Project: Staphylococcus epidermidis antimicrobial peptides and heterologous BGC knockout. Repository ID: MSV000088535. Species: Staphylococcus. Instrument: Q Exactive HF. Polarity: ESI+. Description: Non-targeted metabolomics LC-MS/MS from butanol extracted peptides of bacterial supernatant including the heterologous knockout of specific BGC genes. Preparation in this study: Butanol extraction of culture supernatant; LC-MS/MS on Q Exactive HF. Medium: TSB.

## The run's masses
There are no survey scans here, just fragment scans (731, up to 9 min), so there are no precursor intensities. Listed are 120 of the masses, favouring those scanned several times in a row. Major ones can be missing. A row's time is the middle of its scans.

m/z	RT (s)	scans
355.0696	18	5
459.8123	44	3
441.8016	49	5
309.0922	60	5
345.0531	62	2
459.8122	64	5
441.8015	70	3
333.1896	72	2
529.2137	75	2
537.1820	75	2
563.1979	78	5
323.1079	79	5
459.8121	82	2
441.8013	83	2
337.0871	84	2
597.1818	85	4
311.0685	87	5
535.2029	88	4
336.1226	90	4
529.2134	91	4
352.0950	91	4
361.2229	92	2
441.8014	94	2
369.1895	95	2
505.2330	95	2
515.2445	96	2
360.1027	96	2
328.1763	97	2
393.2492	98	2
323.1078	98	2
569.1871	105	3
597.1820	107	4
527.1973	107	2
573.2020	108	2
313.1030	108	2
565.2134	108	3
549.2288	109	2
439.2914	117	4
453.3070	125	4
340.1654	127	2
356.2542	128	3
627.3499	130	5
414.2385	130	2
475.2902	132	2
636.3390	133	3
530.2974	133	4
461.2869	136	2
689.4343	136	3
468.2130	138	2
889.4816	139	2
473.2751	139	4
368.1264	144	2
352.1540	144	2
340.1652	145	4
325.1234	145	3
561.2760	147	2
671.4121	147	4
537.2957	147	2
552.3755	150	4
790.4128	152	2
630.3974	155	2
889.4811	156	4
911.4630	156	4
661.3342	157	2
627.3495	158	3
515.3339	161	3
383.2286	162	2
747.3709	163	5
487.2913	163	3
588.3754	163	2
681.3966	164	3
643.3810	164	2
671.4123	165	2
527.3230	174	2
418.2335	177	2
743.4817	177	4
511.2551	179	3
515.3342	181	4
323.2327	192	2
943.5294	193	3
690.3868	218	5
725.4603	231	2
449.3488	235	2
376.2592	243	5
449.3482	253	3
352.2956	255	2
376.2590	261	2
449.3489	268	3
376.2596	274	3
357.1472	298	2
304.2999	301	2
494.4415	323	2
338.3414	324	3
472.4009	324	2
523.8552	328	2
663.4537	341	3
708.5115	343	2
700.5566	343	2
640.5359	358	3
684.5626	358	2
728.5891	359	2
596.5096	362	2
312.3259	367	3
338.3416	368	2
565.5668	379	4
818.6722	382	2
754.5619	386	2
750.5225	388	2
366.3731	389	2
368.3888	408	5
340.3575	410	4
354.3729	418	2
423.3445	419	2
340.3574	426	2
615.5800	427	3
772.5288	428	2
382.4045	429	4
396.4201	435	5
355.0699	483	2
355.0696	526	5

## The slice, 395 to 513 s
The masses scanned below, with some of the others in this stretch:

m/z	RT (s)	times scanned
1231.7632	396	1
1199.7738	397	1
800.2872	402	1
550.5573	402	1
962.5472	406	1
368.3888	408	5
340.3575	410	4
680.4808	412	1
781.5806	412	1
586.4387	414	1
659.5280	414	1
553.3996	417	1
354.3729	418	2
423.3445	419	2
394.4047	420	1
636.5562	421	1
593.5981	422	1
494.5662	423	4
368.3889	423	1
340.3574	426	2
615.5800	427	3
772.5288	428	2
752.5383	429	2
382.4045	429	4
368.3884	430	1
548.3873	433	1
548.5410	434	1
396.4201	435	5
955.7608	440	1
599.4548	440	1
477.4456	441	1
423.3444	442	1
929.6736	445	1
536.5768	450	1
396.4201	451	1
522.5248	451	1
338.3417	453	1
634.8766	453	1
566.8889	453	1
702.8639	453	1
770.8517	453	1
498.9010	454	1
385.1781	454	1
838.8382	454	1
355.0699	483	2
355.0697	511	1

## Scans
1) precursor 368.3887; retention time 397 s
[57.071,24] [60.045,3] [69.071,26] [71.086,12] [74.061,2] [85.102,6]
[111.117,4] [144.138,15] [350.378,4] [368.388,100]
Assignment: C24H50NO+; most likely C24H49NO as [M+H]+. No structure assigned. Confidence 0.77.
Peak assignments: m/z 57.071 C4H9+ | m/z 60.045 C2H6NO+ | m/z 69.071 C5H9+ | m/z 71.086 C5H11+ | m/z 74.061 C3H8NO+ | m/z 85.102 C6H13+ | m/z 111.117 C8H15+ | m/z 144.138 C8H18NO+ | m/z 350.378 C24H48N+ (loss of H2O) | m/z 368.388 C24H50NO+ precursor

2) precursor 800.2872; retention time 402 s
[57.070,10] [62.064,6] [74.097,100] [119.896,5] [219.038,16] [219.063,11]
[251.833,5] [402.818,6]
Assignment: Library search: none. No formula scored well. Small ions: 74.097 C4H12N+, 57.070 C4H9+.

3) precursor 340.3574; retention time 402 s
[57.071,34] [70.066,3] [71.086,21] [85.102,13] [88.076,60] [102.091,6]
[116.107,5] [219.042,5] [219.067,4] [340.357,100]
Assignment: Tentatively Docosanamide, CCCCCCCCCCCCCCCCCCCCCC(N)=O or a related isomer (C22H45NO, [M+H]+). Confidence 0.60. Likely class: Fatty Acyls.
Peak assignments: m/z 57.071 C4H9+ | m/z 70.066 C4H8N+ | m/z 71.086 C5H11+ | m/z 85.102 C6H13+ | m/z 88.076 C4H10NO+ | m/z 102.091 C5H12NO+ | m/z 116.107 C6H14NO+ | m/z 340.357 C22H46NO+ precursor

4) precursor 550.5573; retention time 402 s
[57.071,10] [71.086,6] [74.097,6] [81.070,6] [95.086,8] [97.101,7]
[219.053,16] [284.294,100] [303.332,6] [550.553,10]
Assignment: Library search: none. No formula scored well. Small ions: 97.101 C7H13+, 95.086 C7H11+, 81.070 C6H9+, 74.097 C4H12N+, 71.086 C5H11+.

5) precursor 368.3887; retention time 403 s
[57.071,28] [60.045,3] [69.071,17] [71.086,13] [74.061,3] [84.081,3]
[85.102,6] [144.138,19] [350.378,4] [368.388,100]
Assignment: C24H50NO+; most likely C24H49NO as [M+H]+. No structure assigned. Confidence 0.78.
Peak assignments: m/z 57.071 C4H9+ | m/z 60.045 C2H6NO+ | m/z 69.071 C5H9+ | m/z 71.086 C5H11+ | m/z 74.061 C3H8NO+ | m/z 84.081 C5H10N+ | m/z 85.102 C6H13+ | m/z 144.138 C8H18NO+ | m/z 350.378 C24H48N+ (loss of H2O) | m/z 368.388 C24H50NO+ precursor

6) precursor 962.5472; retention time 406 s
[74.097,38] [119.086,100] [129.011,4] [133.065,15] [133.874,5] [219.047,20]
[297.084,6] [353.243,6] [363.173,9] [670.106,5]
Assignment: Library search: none. No formula scored well. Small ions: 119.086 C9H11+, 74.097 C4H12N+.

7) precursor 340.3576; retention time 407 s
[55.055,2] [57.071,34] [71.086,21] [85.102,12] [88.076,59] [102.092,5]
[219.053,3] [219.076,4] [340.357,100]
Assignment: Tentatively Docosanamide, CCCCCCCCCCCCCCCCCCCCCC(N)=O or a related isomer (C22H45NO, [M+H]+). Confidence 0.61.
Peak assignments: m/z 57.071 C4H9+ | m/z 71.086 C5H11+ | m/z 85.102 C6H13+ | m/z 88.076 C4H10NO+ | m/z 102.092 C5H12NO+ | m/z 340.357 C22H46NO+ precursor

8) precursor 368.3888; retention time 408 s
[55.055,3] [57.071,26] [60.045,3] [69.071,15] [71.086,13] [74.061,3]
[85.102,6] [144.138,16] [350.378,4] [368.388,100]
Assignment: C24H50NO+; most likely C24H49NO as [M+H]+. No structure assigned. Confidence 0.78.
Peak assignments: m/z 55.055 C4H7+ | m/z 57.071 C4H9+ | m/z 60.045 C2H6NO+ | m/z 69.071 C5H9+ | m/z 71.086 C5H11+ | m/z 74.061 C3H8NO+ | m/z 85.102 C6H13+ | m/z 144.138 C8H18NO+ | m/z 368.388 C24H50NO+ precursor

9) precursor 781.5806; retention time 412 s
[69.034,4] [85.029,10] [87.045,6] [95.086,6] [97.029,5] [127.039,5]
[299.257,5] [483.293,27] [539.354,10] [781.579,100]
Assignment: Tentative composition C43H82NaO10+.

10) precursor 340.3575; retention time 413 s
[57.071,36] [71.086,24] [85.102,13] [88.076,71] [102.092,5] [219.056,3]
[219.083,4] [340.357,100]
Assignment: C22H46NO+; most likely C22H45NO as [M+H]+. No structure assigned. Confidence 0.95.
Peak assignments: m/z 57.071 C4H9+ | m/z 71.086 C5H11+ | m/z 85.102 C6H13+ | m/z 88.076 C4H10NO+ | m/z 102.092 C5H12NO+ | m/z 340.357 C22H46NO+ precursor

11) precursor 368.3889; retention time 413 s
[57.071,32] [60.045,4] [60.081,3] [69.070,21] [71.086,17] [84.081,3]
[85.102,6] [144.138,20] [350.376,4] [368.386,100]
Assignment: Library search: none. No formula scored well. Small ions: 144.138 C8H18NO+, 85.102 C6H13+, 84.081 C5H10N+, 71.086 C5H11+, 69.070 C5H9+, 60.081 C3H10N+, 60.045 C2H6NO+.

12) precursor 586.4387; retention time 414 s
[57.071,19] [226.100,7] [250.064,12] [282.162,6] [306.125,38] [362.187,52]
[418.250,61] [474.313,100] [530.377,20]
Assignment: C36H61NO3P+; most likely C36H60NO3P as [M+H]+. No structure assigned. Confidence 0.81. Likely class: Benzene and substituted derivatives.
Possible structures for C36H60NO3P [M+H]+ (probability): CCCCN(CCCC)P(=O)(Oc1ccc(C(C)(C)C)cc1C(C)(C)C)Oc1ccc(C(C)(C)C)cc1C(C)(C)C (in silico): 11% | CC(C)(C)c1cc(C(C)(C)C)c(OP(N)(=O)Oc2c(C(C)(C)C)cc(C(C)(C)C)cc2C(C)(C)C)c(C(C)(C)C)c1 (in silico): 3% | other: 86%
Peak assignments: m/z 57.071 C4H9+ | m/z 250.064 C12H13NO3P+ | m/z 418.250 C24H37NO3P+ (loss of C12H24) | m/z 474.313 C28H45NO3P+ (loss of C8H16) | m/z 530.377 C32H53NO3P+ (loss of C4H8)

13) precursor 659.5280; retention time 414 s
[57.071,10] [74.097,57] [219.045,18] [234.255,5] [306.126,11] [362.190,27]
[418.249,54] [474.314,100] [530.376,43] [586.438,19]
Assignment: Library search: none. No formula scored well. Small ions: 74.097 C4H12N+, 57.071 C4H9+.

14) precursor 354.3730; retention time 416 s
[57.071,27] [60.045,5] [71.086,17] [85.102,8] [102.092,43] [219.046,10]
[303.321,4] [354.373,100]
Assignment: C23H48NO+; most likely C23H47NO as [M+H]+. No structure assigned. Confidence 0.95.
Possible structures for C23H47NO [M+H]+ (probability): CCCCCCCCCCCCCCCCCCNC(=O)CC(C)C (in silico): 16% | other: 84%
Peak assignments: m/z 57.071 C4H9+ | m/z 60.045 C2H6NO+ | m/z 71.086 C5H11+ | m/z 85.102 C6H13+ | m/z 102.092 C5H12NO+ | m/z 354.373 C23H48NO+ precursor

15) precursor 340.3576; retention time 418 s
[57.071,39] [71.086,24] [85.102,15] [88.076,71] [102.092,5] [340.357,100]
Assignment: Tentatively Docosanamide, CCCCCCCCCCCCCCCCCCCCCC(N)=O or a related isomer (C22H45NO, [M+H]+). Confidence 0.61. Likely class: Fatty Acyls.
Peak assignments: m/z 57.071 C4H9+ | m/z 71.086 C5H11+ | m/z 85.102 C6H13+ | m/z 88.076 C4H10NO+ | m/z 102.092 C5H12NO+ | m/z 340.357 C22H46NO+ precursor

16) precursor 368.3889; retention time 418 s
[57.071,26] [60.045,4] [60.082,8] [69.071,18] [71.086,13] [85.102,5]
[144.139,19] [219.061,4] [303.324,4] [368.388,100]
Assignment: C24H50NO+; most likely C24H49NO as [M+H]+. No structure assigned. Confidence 0.76.
Peak assignments: m/z 57.071 C4H9+ | m/z 60.045 C2H6NO+ | m/z 60.082 C3H10N+ | m/z 69.071 C5H9+ | m/z 71.086 C5H11+ | m/z 85.102 C6H13+ | m/z 144.139 C8H18NO+ | m/z 368.388 C24H50NO+ precursor

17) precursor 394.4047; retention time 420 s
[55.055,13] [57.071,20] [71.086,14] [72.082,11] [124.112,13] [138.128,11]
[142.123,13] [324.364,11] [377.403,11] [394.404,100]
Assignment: C26H52NO+; most likely C26H51NO as [M+H]+. No structure assigned. Confidence 0.81.
Peak assignments: m/z 55.055 C4H7+ | m/z 57.071 C4H9+ | m/z 71.086 C5H11+ | m/z 72.082 C4H10N+ | m/z 124.112 C8H14N+ | m/z 138.128 C9H16N+ | m/z 142.123 C8H16NO+ | m/z 324.364 C22H46N+ (loss of C4H6O) | m/z 394.404 C26H52NO+ precursor

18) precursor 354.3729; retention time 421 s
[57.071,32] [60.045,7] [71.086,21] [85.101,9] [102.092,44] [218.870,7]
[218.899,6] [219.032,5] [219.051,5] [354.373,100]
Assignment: C23H48NO+; most likely C23H47NO as [M+H]+. No structure assigned. Confidence 0.94.
Possible structures for C23H47NO [M+H]+ (probability): CCCCCCCCCCCCCCCCCCNC(=O)CC(C)C (in silico): 16% | other: 84%
Peak assignments: m/z 57.071 C4H9+ | m/z 60.045 C2H6NO+ | m/z 71.086 C5H11+ | m/z 85.101 C6H13+ | m/z 102.092 C5H12NO+ | m/z 354.373 C23H48NO+ precursor

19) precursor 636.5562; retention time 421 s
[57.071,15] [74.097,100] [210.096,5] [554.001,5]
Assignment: Tentative composition C39H74NO5+. Confidence 0.87.
Peak assignments: m/z 57.071 C4H9+

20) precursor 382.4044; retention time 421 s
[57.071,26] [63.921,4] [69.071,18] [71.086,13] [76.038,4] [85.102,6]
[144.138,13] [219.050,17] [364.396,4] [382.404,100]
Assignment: C25H52NO+; most likely C25H51NO as [M+H]+. No structure assigned. Confidence 0.84.
Peak assignments: m/z 57.071 C4H9+ | m/z 69.071 C5H9+ | m/z 71.086 C5H11+ | m/z 85.102 C6H13+ | m/z 144.138 C8H18NO+ | m/z 382.404 C25H52NO+ precursor

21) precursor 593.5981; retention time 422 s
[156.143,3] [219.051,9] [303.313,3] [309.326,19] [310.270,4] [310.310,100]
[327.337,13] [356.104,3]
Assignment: Tentative composition C38H77N2O2+. This spectrum alone may not be enough to confirm it. Confidence 0.72.
Possible structures for C38H76N2O2 [M+H]+ (probability): CCCCCCCCCCCCCCCCCC(=O)NCCNC(=O)CCCCCCCCCCCCCCCCC: 45% | N-(2-aminoethyl)-N-octadecanoyloctadecanamide, CCCCCCCCCCCCCCCCCC(=O)N(CCN)C(=O)CCCCCCCCCCCCCCCCC: 3% | other: 52%
Peak assignments: m/z 310.310 C20H40NO+ | m/z 327.337 C20H43N2O+

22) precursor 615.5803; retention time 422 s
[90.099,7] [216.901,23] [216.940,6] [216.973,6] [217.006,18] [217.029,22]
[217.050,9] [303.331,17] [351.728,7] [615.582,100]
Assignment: The ion is C38H76N2NaO2+. This ion alone may not settle the call.

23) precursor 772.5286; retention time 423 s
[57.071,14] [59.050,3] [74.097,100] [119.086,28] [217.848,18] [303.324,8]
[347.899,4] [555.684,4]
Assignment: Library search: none. No formula scored well. Small ions: 119.086 C9H11+, 74.097 C4H12N+.

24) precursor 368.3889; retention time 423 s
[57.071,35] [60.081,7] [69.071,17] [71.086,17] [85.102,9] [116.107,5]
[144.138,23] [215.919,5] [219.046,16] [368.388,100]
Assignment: C24H50NO+; most likely C24H49NO as [M+H]+. No structure assigned. Confidence 0.75.
Peak assignments: m/z 57.071 C4H9+ | m/z 60.081 C3H10N+ | m/z 69.071 C5H9+ | m/z 71.086 C5H11+ | m/z 85.102 C6H13+ | m/z 116.107 C6H14NO+ | m/z 144.138 C8H18NO+ | m/z 368.388 C24H50NO+ precursor

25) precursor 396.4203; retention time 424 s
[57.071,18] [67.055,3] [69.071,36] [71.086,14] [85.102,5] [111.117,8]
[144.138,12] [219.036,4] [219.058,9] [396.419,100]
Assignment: The ion is C26H54NO+. Confidence 0.99.
Peak assignments: m/z 57.071 C4H9+ | m/z 67.055 C5H7+ | m/z 69.071 C5H9+ | m/z 71.086 C5H11+ | m/z 85.102 C6H13+ | m/z 111.117 C8H15+ | m/z 396.419 C26H54NO+ precursor

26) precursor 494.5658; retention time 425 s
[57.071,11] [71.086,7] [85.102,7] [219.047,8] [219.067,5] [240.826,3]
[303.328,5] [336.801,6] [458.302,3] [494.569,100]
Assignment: The ion is C34H72N+.

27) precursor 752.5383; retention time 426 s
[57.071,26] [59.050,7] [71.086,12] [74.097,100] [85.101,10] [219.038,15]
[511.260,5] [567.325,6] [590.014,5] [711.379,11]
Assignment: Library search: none. No formula scored well. Small ions: 85.101 C6H13+, 74.097 C4H12N+, 71.086 C5H11+, 59.050 C3H7O+.

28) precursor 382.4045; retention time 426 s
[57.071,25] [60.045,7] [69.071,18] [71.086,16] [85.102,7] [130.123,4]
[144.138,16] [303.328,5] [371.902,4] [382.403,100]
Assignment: C25H52NO+; most likely C25H51NO as [M+H]+. No structure assigned. Confidence 0.87.
Peak assignments: m/z 57.071 C4H9+ | m/z 60.045 C2H6NO+ | m/z 69.071 C5H9+ | m/z 71.086 C5H11+ | m/z 85.102 C6H13+ | m/z 130.123 C7H16NO+ | m/z 144.138 C8H18NO+ | m/z 382.403 C25H52NO+ precursor

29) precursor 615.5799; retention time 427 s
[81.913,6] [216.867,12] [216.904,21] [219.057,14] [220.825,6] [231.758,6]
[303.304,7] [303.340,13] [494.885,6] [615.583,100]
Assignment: Likely inorganic or metal-containing ion. Confidence 0.65.

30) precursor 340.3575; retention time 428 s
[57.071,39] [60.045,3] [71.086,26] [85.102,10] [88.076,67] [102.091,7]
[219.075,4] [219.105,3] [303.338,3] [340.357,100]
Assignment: C22H46NO+; most likely C22H45NO as [M+H]+. No structure assigned. Confidence 0.85.
Possible structures for C22H45NO [M+H]+ (probability): 4-octadecylmorpholine, CCCCCCCCCCCCCCCCCCN1CCOCC1: 33% | other: 67%
Peak assignments: m/z 57.071 C4H9+ | m/z 60.045 C2H6NO+ | m/z 71.086 C5H11+ | m/z 85.102 C6H13+ | m/z 88.076 C4H10NO+ | m/z 102.091 C5H12NO+ | m/z 340.357 C22H46NO+ precursor

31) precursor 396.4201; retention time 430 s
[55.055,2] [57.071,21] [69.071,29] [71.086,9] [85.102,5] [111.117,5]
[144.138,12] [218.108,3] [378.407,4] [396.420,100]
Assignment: The ion is C26H54NO+. Confidence 0.99.
Peak assignments: m/z 55.055 C4H7+ | m/z 57.071 C4H9+ | m/z 69.071 C5H9+ | m/z 71.086 C5H11+ | m/z 85.102 C6H13+ | m/z 111.117 C8H15+ | m/z 144.138 C8H18NO+ | m/z 396.420 C26H54NO+ precursor

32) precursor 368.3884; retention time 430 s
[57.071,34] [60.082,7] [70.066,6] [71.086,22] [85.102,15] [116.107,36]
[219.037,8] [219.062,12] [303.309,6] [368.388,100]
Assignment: C24H50NO+; most likely C24H49NO as [M+H]+. No structure assigned. Confidence 0.70.
Peak assignments: m/z 57.071 C4H9+ | m/z 60.082 C3H10N+ | m/z 70.066 C4H8N+ | m/z 71.086 C5H11+ | m/z 85.102 C6H13+ | m/z 116.107 C6H14NO+ | m/z 368.388 C24H50NO+ precursor

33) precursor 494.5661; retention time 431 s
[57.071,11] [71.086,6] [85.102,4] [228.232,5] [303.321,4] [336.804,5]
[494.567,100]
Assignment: The ion is C34H72N+. Confidence 0.99. Likely class: Organonitrogen compounds.
Peak assignments: m/z 57.071 C4H9+ | m/z 71.086 C5H11+ | m/z 85.102 C6H13+ | m/z 494.567 C34H72N+ precursor

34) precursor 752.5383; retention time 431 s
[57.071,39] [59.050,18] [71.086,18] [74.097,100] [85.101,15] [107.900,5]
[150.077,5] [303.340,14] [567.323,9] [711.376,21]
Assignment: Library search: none. No formula scored well. Small ions: 150.077 C6H8N5+, 85.101 C6H13+, 74.097 C4H12N+, 71.086 C5H11+, 59.050 C3H7O+.

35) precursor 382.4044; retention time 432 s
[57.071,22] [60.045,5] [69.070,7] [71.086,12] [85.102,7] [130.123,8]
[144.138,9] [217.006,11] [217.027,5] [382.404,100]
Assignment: C25H52NO+; most likely C25H51NO as [M+H]+. No structure assigned. Confidence 0.85.
Peak assignments: m/z 57.071 C4H9+ | m/z 60.045 C2H6NO+ | m/z 69.070 C5H9+ | m/z 71.086 C5H11+ | m/z 85.102 C6H13+ | m/z 130.123 C7H16NO+ | m/z 144.138 C8H18NO+ | m/z 382.404 C25H52NO+ precursor

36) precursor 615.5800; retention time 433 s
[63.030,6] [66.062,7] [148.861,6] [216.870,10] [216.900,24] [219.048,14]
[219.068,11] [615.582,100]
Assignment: The ion is C38H76N2NaO2+. This ion alone may not settle the call.

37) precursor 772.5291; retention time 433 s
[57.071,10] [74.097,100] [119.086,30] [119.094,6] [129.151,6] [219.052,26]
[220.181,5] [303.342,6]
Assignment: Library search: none. No formula scored well. Small ions: 119.086 C9H11+, 74.097 C4H12N+.

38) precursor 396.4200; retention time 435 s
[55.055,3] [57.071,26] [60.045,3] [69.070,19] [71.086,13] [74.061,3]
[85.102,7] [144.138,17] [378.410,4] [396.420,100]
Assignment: The ion is C26H54NO+. Confidence 0.99.
Peak assignments: m/z 55.055 C4H7+ | m/z 57.071 C4H9+ | m/z 60.045 C2H6NO+ | m/z 69.070 C5H9+ | m/z 71.086 C5H11+ | m/z 74.061 C3H8NO+ | m/z 85.102 C6H13+ | m/z 144.138 C8H18NO+ | m/z 378.410 C26H52N+ (loss of H2O) | m/z 396.420 C26H54NO+ precursor

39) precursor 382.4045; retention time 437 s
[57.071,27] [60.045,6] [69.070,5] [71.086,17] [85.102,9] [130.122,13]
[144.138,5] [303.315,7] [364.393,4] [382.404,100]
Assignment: C25H52NO+; most likely C25H51NO as [M+H]+. No structure assigned. Confidence 0.86.
Peak assignments: m/z 57.071 C4H9+ | m/z 60.045 C2H6NO+ | m/z 69.070 C5H9+ | m/z 71.086 C5H11+ | m/z 85.102 C6H13+ | m/z 130.122 C7H16NO+ | m/z 144.138 C8H18NO+ | m/z 382.404 C25H52NO+ precursor

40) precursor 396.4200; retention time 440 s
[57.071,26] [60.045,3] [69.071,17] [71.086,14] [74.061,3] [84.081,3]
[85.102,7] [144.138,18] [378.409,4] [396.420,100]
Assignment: The ion is C26H54NO+. Confidence 0.99.
Peak assignments: m/z 57.071 C4H9+ | m/z 60.045 C2H6NO+ | m/z 69.071 C5H9+ | m/z 71.086 C5H11+ | m/z 74.061 C3H8NO+ | m/z 84.081 C5H10N+ | m/z 85.102 C6H13+ | m/z 144.138 C8H18NO+ | m/z 396.420 C26H54NO+ precursor

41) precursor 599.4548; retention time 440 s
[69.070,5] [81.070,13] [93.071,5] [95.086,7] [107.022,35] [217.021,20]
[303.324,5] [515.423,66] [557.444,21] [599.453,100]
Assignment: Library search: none. No formula scored well. Small ions: 95.086 C7H11+, 93.071 C7H9+, 81.070 C6H9+, 69.070 C5H9+.

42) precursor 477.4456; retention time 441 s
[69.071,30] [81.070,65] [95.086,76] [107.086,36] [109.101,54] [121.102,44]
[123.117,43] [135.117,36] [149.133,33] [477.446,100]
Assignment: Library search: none. Candidate ion formulas, none certain: C35H57+ 0.87. Under C35H57+: peaks explained: 149.133 C11H17+, 135.117 C10H15+, 123.117 C9H15+, 121.102 C9H13+, 109.101 C8H13+, 107.086 C8H11+, 95.086 C7H11+, 81.070 C6H9+, 69.071 C5H9+.

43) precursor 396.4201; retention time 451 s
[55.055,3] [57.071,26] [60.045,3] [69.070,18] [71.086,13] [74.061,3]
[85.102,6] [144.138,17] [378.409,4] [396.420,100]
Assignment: The ion is C26H54NO+. Confidence 0.99.
Peak assignments: m/z 55.055 C4H7+ | m/z 57.071 C4H9+ | m/z 60.045 C2H6NO+ | m/z 69.070 C5H9+ | m/z 71.086 C5H11+ | m/z 74.061 C3H8NO+ | m/z 85.102 C6H13+ | m/z 144.138 C8H18NO+ | m/z 378.409 C26H52N+ (loss of H2O) | m/z 396.420 C26H54NO+ precursor

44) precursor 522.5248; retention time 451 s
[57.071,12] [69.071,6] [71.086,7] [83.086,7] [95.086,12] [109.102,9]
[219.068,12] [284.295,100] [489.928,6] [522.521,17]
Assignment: The ion is C34H68NO2+.

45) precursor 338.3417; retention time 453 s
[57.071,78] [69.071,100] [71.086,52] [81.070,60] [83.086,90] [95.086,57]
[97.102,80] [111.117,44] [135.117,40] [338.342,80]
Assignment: C22H44NO+; most likely C22H43NO as [M+H]+. No structure assigned. Confidence 0.93. Likely class: Fatty Acyls.
Peak assignments: m/z 57.071 C4H9+ | m/z 69.071 C5H9+ | m/z 71.086 C5H11+ | m/z 81.070 C6H9+ | m/z 83.086 C6H11+ | m/z 95.086 C7H11+ | m/z 97.102 C7H13+ | m/z 111.117 C8H15+ | m/z 135.117 C10H15+ | m/z 338.342 C22H44NO+ precursor

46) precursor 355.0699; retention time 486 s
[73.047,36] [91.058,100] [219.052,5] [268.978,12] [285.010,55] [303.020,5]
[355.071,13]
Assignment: Likely siloxane background ion. Confidence 0.95.

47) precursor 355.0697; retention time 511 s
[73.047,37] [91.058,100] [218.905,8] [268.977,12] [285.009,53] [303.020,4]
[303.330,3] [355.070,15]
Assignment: Likely siloxane background ion. Confidence 0.95.

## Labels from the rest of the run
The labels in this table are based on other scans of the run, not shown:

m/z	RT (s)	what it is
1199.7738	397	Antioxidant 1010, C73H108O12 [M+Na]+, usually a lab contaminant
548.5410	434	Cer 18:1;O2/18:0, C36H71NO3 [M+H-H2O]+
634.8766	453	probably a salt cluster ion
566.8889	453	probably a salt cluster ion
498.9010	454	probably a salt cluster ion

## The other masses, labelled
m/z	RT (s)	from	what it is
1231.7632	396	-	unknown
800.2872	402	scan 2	unknown
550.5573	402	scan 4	unknown
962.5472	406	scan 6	unknown
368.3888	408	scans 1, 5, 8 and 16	probably C24H49NO [M+H]+
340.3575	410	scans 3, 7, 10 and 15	tentatively Docosanamide or an isomer, C22H45NO [M+H]+, usually a lab contaminant
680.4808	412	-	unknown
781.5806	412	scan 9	tentatively C43H82NaO10+
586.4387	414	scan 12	probably C36H60NO3P [M+H]+
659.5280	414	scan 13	unknown
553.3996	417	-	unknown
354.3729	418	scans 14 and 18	probably C23H47NO [M+H]+
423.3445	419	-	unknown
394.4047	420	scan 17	probably C26H51NO [M+H]+
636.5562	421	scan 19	tentatively C39H74NO5+
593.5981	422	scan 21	tentatively C38H77N2O2+
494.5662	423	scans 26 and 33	probably C34H72N+
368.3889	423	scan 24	probably C24H49NO [M+H]+
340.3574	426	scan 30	probably C22H45NO [M+H]+
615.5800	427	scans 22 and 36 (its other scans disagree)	probably C38H76N2NaO2+
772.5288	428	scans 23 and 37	unknown
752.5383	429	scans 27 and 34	unknown
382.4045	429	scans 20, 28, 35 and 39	probably C25H51NO [M+H]+
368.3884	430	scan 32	probably C24H49NO [M+H]+
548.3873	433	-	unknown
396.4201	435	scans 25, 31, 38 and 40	C26H54NO+
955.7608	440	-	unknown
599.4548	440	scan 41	unknown
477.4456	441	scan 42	unknown
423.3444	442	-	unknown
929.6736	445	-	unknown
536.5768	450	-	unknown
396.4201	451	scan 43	C26H54NO+
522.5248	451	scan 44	probably C34H68NO2+
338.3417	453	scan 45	probably C22H43NO [M+H]+
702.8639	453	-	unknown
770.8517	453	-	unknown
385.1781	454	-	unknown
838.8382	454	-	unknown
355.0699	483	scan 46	probably a siloxane background ion
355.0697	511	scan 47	probably a siloxane background ion